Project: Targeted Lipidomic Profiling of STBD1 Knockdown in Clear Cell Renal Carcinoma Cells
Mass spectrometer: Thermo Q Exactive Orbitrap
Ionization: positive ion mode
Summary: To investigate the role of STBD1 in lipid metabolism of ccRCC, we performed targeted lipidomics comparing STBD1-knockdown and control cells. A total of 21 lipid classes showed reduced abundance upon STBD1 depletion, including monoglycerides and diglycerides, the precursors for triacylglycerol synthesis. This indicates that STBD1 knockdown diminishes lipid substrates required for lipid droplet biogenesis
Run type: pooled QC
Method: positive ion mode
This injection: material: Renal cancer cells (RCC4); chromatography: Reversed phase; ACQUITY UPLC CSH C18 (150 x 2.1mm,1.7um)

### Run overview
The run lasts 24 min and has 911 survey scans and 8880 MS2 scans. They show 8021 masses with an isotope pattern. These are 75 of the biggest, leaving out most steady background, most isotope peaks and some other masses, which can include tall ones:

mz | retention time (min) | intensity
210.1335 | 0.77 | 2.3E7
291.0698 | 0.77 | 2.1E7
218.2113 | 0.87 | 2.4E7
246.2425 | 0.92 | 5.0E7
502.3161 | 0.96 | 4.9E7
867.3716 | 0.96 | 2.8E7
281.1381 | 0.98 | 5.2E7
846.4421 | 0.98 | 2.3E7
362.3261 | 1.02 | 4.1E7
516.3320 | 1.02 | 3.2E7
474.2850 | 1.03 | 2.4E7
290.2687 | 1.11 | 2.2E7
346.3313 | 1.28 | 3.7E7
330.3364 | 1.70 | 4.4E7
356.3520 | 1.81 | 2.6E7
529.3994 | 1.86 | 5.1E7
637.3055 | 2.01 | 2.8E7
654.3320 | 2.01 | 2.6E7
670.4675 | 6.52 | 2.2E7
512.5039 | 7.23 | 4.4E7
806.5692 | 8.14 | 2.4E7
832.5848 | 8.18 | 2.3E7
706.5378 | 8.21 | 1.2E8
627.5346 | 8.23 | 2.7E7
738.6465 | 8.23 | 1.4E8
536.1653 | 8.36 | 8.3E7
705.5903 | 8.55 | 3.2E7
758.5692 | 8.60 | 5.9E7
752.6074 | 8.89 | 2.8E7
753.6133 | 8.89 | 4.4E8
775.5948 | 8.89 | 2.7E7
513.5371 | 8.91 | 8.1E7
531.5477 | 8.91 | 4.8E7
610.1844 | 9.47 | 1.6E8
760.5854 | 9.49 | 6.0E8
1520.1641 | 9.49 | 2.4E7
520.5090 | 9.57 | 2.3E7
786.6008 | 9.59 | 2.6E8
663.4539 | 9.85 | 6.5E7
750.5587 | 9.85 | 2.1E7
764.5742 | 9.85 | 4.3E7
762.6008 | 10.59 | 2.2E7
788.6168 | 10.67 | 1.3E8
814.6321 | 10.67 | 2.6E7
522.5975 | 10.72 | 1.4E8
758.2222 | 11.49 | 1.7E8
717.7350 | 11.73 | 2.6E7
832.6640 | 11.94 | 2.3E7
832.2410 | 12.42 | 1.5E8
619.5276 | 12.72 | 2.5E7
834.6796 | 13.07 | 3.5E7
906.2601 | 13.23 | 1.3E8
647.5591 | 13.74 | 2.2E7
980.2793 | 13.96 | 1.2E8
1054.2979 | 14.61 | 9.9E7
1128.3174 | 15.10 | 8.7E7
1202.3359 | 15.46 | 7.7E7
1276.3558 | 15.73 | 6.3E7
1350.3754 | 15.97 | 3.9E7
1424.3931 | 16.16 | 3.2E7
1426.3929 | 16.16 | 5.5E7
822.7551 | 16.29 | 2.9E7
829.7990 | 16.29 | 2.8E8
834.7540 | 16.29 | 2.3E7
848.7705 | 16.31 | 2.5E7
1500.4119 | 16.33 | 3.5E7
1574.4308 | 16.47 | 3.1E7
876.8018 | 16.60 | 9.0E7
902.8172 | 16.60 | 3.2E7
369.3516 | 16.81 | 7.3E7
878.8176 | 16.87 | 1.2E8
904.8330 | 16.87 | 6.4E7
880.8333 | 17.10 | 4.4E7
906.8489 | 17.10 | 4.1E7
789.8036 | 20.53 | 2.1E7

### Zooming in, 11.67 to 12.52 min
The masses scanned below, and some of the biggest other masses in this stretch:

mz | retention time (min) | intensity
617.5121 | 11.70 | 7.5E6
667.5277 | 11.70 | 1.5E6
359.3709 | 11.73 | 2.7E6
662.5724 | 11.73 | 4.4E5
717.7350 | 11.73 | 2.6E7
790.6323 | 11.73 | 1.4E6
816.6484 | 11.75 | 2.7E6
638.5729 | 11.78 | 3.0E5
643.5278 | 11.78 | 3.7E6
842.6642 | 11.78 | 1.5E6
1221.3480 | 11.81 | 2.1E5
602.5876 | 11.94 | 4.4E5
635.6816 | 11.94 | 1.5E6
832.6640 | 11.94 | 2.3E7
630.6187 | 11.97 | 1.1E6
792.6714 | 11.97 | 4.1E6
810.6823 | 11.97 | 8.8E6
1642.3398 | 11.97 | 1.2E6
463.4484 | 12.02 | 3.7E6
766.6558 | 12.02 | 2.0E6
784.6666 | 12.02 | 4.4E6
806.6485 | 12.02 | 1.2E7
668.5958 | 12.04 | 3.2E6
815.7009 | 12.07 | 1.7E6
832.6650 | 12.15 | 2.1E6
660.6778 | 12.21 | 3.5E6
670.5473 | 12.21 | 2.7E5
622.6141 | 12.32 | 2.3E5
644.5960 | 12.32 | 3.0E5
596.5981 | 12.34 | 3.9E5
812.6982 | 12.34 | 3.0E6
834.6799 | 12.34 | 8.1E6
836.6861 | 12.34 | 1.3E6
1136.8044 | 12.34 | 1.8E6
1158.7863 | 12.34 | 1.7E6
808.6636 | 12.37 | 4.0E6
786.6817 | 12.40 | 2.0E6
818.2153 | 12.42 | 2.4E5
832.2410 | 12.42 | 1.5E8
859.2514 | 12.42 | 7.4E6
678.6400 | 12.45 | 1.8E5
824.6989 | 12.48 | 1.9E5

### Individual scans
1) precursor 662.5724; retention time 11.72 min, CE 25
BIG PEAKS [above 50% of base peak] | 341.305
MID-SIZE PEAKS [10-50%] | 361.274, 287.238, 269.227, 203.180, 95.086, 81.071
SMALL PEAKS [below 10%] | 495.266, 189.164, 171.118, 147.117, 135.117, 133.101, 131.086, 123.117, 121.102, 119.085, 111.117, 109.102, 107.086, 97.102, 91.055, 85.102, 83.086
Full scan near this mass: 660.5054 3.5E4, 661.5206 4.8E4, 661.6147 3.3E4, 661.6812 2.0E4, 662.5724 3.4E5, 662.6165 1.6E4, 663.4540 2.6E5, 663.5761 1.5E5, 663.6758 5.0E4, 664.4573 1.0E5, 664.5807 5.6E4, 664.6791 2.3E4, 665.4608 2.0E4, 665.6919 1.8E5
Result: C41H72O5, seen as [M+NH4]+: DG 18:0_20:4. Chain lengths come from the fragments; sn-positions and double-bond positions are open. Belongs to diacylglycerol.

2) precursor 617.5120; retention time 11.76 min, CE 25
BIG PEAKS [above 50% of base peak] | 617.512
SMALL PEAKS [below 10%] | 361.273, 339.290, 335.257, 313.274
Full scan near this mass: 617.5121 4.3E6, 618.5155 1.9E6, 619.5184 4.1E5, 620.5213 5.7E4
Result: Best ion formula, uncertain: C37H70NaO5+.

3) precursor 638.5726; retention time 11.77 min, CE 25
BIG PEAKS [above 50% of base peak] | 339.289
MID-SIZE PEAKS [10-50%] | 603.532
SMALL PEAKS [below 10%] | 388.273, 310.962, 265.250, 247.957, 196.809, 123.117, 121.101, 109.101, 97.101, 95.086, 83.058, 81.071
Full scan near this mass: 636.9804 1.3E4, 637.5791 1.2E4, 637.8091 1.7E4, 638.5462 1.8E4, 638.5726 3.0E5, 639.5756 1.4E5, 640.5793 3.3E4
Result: Composition C39H76NO5+; not identified further.

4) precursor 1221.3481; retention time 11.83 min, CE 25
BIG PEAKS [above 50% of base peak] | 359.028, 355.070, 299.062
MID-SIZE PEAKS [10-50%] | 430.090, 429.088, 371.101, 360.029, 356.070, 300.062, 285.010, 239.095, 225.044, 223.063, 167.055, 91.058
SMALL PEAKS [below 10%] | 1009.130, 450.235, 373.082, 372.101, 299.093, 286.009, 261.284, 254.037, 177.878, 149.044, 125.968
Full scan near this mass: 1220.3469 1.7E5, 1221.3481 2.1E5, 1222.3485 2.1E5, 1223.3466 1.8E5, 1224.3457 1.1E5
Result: Likely siloxane background ion.

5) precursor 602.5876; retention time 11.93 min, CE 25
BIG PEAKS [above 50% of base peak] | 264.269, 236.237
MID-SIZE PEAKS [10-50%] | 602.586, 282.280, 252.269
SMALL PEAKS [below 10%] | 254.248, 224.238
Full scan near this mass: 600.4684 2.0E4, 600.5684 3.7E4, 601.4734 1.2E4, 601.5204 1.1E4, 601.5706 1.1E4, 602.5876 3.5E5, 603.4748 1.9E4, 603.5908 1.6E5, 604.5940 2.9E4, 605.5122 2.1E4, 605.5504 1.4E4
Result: Fragments are those of a ceramide. Mass fits Cer 40:2;O2, C40H77NO3, as [M+H-H2O]+.

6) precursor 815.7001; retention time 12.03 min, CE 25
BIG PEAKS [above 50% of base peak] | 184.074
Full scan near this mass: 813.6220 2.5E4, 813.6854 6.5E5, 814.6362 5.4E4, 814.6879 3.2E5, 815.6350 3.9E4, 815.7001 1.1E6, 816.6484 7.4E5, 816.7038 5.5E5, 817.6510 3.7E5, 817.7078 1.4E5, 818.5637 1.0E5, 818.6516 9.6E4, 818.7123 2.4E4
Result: Likely formula C47H95N2O6P ([M+H]+, ion C47H96N2O6P+). Class: Sphingolipids.

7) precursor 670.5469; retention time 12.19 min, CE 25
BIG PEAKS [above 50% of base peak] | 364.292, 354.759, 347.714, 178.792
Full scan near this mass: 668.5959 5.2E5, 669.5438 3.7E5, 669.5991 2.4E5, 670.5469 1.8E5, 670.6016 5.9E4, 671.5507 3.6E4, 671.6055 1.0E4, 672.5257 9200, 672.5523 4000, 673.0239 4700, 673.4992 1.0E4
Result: Likely inorganic or metal-containing ion.

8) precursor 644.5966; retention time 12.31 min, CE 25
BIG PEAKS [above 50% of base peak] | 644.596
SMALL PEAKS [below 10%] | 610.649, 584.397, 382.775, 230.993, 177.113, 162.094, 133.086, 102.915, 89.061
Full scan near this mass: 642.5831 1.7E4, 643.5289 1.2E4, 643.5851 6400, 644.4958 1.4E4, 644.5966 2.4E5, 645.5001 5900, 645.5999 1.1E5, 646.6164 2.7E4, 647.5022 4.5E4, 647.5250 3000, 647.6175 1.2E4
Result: Lipid Cer 40:1;O2 (C40H79NO3, [M+Na]+); chains and positions are not fixed. Another ion of the same compound would help confirm this.

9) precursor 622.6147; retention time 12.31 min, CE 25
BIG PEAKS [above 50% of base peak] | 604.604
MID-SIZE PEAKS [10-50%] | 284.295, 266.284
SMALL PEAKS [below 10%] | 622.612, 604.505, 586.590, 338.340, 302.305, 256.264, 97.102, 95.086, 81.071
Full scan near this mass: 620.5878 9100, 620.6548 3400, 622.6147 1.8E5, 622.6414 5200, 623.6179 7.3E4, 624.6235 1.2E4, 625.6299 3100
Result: Comes out with scan 8, and together they fit one molecule, C40H79NO3, as [M+Na]+ there and [M+H]+ here. That would make the ion C40H80NO3+.

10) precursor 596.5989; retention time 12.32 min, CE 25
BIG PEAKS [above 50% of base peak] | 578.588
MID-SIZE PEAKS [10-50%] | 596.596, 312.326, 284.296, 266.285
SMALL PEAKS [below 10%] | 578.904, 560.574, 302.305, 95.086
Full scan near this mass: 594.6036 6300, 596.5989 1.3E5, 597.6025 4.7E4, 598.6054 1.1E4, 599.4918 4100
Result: Lipid Cer 38:0;O2 (C38H77NO3, [M+H]+), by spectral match. Only the total of carbons and double bonds is known. Class: ceramide.

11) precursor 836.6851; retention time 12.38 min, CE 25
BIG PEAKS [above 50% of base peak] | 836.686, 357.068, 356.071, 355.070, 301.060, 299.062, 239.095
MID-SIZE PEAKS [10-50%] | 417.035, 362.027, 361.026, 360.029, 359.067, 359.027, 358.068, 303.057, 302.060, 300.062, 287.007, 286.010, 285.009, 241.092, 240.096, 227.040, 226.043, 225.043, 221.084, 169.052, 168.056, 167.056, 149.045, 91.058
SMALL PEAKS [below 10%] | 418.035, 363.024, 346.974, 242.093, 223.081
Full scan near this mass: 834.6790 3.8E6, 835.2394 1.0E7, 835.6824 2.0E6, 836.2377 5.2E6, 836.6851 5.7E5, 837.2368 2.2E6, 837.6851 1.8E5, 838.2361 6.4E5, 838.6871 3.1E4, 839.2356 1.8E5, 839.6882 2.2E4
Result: Low-mass fragments fit 169.052 C9H5N4+, 149.045 C5H9O5+. No formula scored well. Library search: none. The spectrum may be mixed.

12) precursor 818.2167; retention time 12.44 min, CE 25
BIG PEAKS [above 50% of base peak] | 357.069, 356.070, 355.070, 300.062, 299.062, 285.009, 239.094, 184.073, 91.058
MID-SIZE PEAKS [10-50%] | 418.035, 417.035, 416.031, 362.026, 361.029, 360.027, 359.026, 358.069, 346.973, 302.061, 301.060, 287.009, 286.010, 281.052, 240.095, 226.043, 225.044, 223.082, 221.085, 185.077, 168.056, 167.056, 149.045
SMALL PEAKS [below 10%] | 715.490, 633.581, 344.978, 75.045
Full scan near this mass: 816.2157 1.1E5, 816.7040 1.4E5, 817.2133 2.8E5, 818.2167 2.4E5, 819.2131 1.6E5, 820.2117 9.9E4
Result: Low-mass fragments fit 168.056 C10H6N3+, 149.045 C5H9O5+, 75.045 C3H7O2+. No formula scored well. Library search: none.

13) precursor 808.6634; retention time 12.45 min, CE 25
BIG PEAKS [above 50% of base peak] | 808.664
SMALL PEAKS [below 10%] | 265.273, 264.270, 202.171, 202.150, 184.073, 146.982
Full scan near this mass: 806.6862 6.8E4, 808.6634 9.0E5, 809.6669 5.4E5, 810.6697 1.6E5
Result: Fragments are those of a hexosylceramide. Mass fits HexCer 18:1;O2/24:2, C48H89NO8, as [M+H]+. Double-bond positions are not determined.

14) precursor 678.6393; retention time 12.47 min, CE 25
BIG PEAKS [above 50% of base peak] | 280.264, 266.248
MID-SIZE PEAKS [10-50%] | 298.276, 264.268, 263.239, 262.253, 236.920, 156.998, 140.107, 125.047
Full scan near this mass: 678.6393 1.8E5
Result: Best ion formula, uncertain: C43H84NO4+.

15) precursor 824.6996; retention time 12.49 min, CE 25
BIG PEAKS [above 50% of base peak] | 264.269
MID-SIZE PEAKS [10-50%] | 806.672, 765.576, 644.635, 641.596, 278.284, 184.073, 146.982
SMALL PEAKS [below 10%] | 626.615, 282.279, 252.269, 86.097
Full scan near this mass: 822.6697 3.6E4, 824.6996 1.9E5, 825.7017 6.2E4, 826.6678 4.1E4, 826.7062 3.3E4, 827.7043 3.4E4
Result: The fragments point to hexosylceramide: HexCer 18:1;O2/25:1, C49H93NO8, [M+H]+. Double-bond positions are not determined.

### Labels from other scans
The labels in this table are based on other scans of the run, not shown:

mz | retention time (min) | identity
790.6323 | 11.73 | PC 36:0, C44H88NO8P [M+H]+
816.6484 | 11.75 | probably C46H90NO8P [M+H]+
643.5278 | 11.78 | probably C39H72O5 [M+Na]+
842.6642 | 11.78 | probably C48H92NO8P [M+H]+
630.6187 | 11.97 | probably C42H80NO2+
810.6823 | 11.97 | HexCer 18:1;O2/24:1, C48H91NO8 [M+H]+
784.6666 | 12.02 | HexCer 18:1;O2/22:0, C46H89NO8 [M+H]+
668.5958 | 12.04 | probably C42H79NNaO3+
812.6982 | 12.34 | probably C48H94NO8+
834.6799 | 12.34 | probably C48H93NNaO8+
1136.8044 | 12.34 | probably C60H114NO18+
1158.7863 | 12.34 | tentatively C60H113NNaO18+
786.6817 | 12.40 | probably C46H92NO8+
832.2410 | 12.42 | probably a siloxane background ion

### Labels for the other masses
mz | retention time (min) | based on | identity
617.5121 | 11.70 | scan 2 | tentatively C37H70NaO5+
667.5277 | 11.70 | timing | probably [M+Na]+ of the molecule that gives 662.5724 (putatively DG 18:0_20:4)
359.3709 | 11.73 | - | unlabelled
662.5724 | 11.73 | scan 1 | putatively DG 18:0_20:4, C41H72O5 [M+NH4]+
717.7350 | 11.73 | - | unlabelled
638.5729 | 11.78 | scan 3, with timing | probably [M+NH4]+ of the molecule that gives 643.5278 (C39H72O5)
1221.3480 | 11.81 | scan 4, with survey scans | probably an isotope peak of 1220.3473
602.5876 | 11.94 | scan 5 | Cer 40:2;O2, C40H77NO3 [M+H-H2O]+
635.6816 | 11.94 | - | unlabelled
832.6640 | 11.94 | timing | probably [M+Na]+ of the molecule that gives 810.6823 (HexCer 18:1;O2/24:1)
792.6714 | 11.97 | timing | probably [M+H-H2O]+ of the molecule that gives 810.6823 (HexCer 18:1;O2/24:1)
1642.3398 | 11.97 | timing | probably [2M+Na]+ of the molecule that gives 810.6823 (HexCer 18:1;O2/24:1)
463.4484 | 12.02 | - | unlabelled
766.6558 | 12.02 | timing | probably [M+H-H2O]+ of the molecule that gives 784.6666 (HexCer 18:1;O2/22:0)
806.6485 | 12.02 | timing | probably [M+Na]+ of the molecule that gives 784.6666 (HexCer 18:1;O2/22:0)
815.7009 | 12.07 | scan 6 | probably C47H95N2O6P [M+H]+
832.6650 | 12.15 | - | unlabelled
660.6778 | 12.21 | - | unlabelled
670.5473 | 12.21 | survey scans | probably an isotope peak of 669.5441
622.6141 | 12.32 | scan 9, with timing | probably [M+H]+ of the molecule that gives 644.5960 (likely Cer 40:1;O2)
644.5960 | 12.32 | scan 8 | likely Cer 40:1;O2, C40H79NO3 [M+Na]+
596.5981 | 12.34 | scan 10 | putatively Cer 38:0;O2, C38H77NO3 [M+H]+
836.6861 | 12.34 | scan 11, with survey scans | probably an isotope peak of 834.6799
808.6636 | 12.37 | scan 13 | HexCer 18:1;O2/24:2, C48H89NO8 [M+H]+
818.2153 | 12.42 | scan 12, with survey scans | probably an isotope peak of 817.2148
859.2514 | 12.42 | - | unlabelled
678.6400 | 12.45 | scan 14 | tentatively C43H84NO4+
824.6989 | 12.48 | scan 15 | HexCer 18:1;O2/25:1, C49H93NO8 [M+H]+

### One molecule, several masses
- At 11.73 min, 2 masses probably come from one molecule, putatively DG 18:0_20:4 (C41H72O5): 662.5724 [M+NH4]+ and 667.5277 [M+Na]+.
- At 11.78 min, 2 masses probably come from one molecule, C39H72O5: 643.5278 [M+Na]+ and 638.5729 [M+NH4]+.
- At 11.97 min, 4 masses probably come from one molecule, HexCer 18:1;O2/24:1 (C48H91NO8): 810.6823 [M+H]+, 832.6640 [M+Na]+, 792.6714 [M+H-H2O]+ and 1642.3398 [2M+Na]+.
- At 12.02 min, 3 masses probably come from one molecule, HexCer 18:1;O2/22:0 (C46H89NO8): 784.6666 [M+H]+, 806.6485 [M+Na]+ and 766.6558 [M+H-H2O]+.
- At 12.32 min, 2 masses probably come from one molecule, likely Cer 40:1;O2 (C40H79NO3): 644.5960 [M+Na]+ and 622.6141 [M+H]+.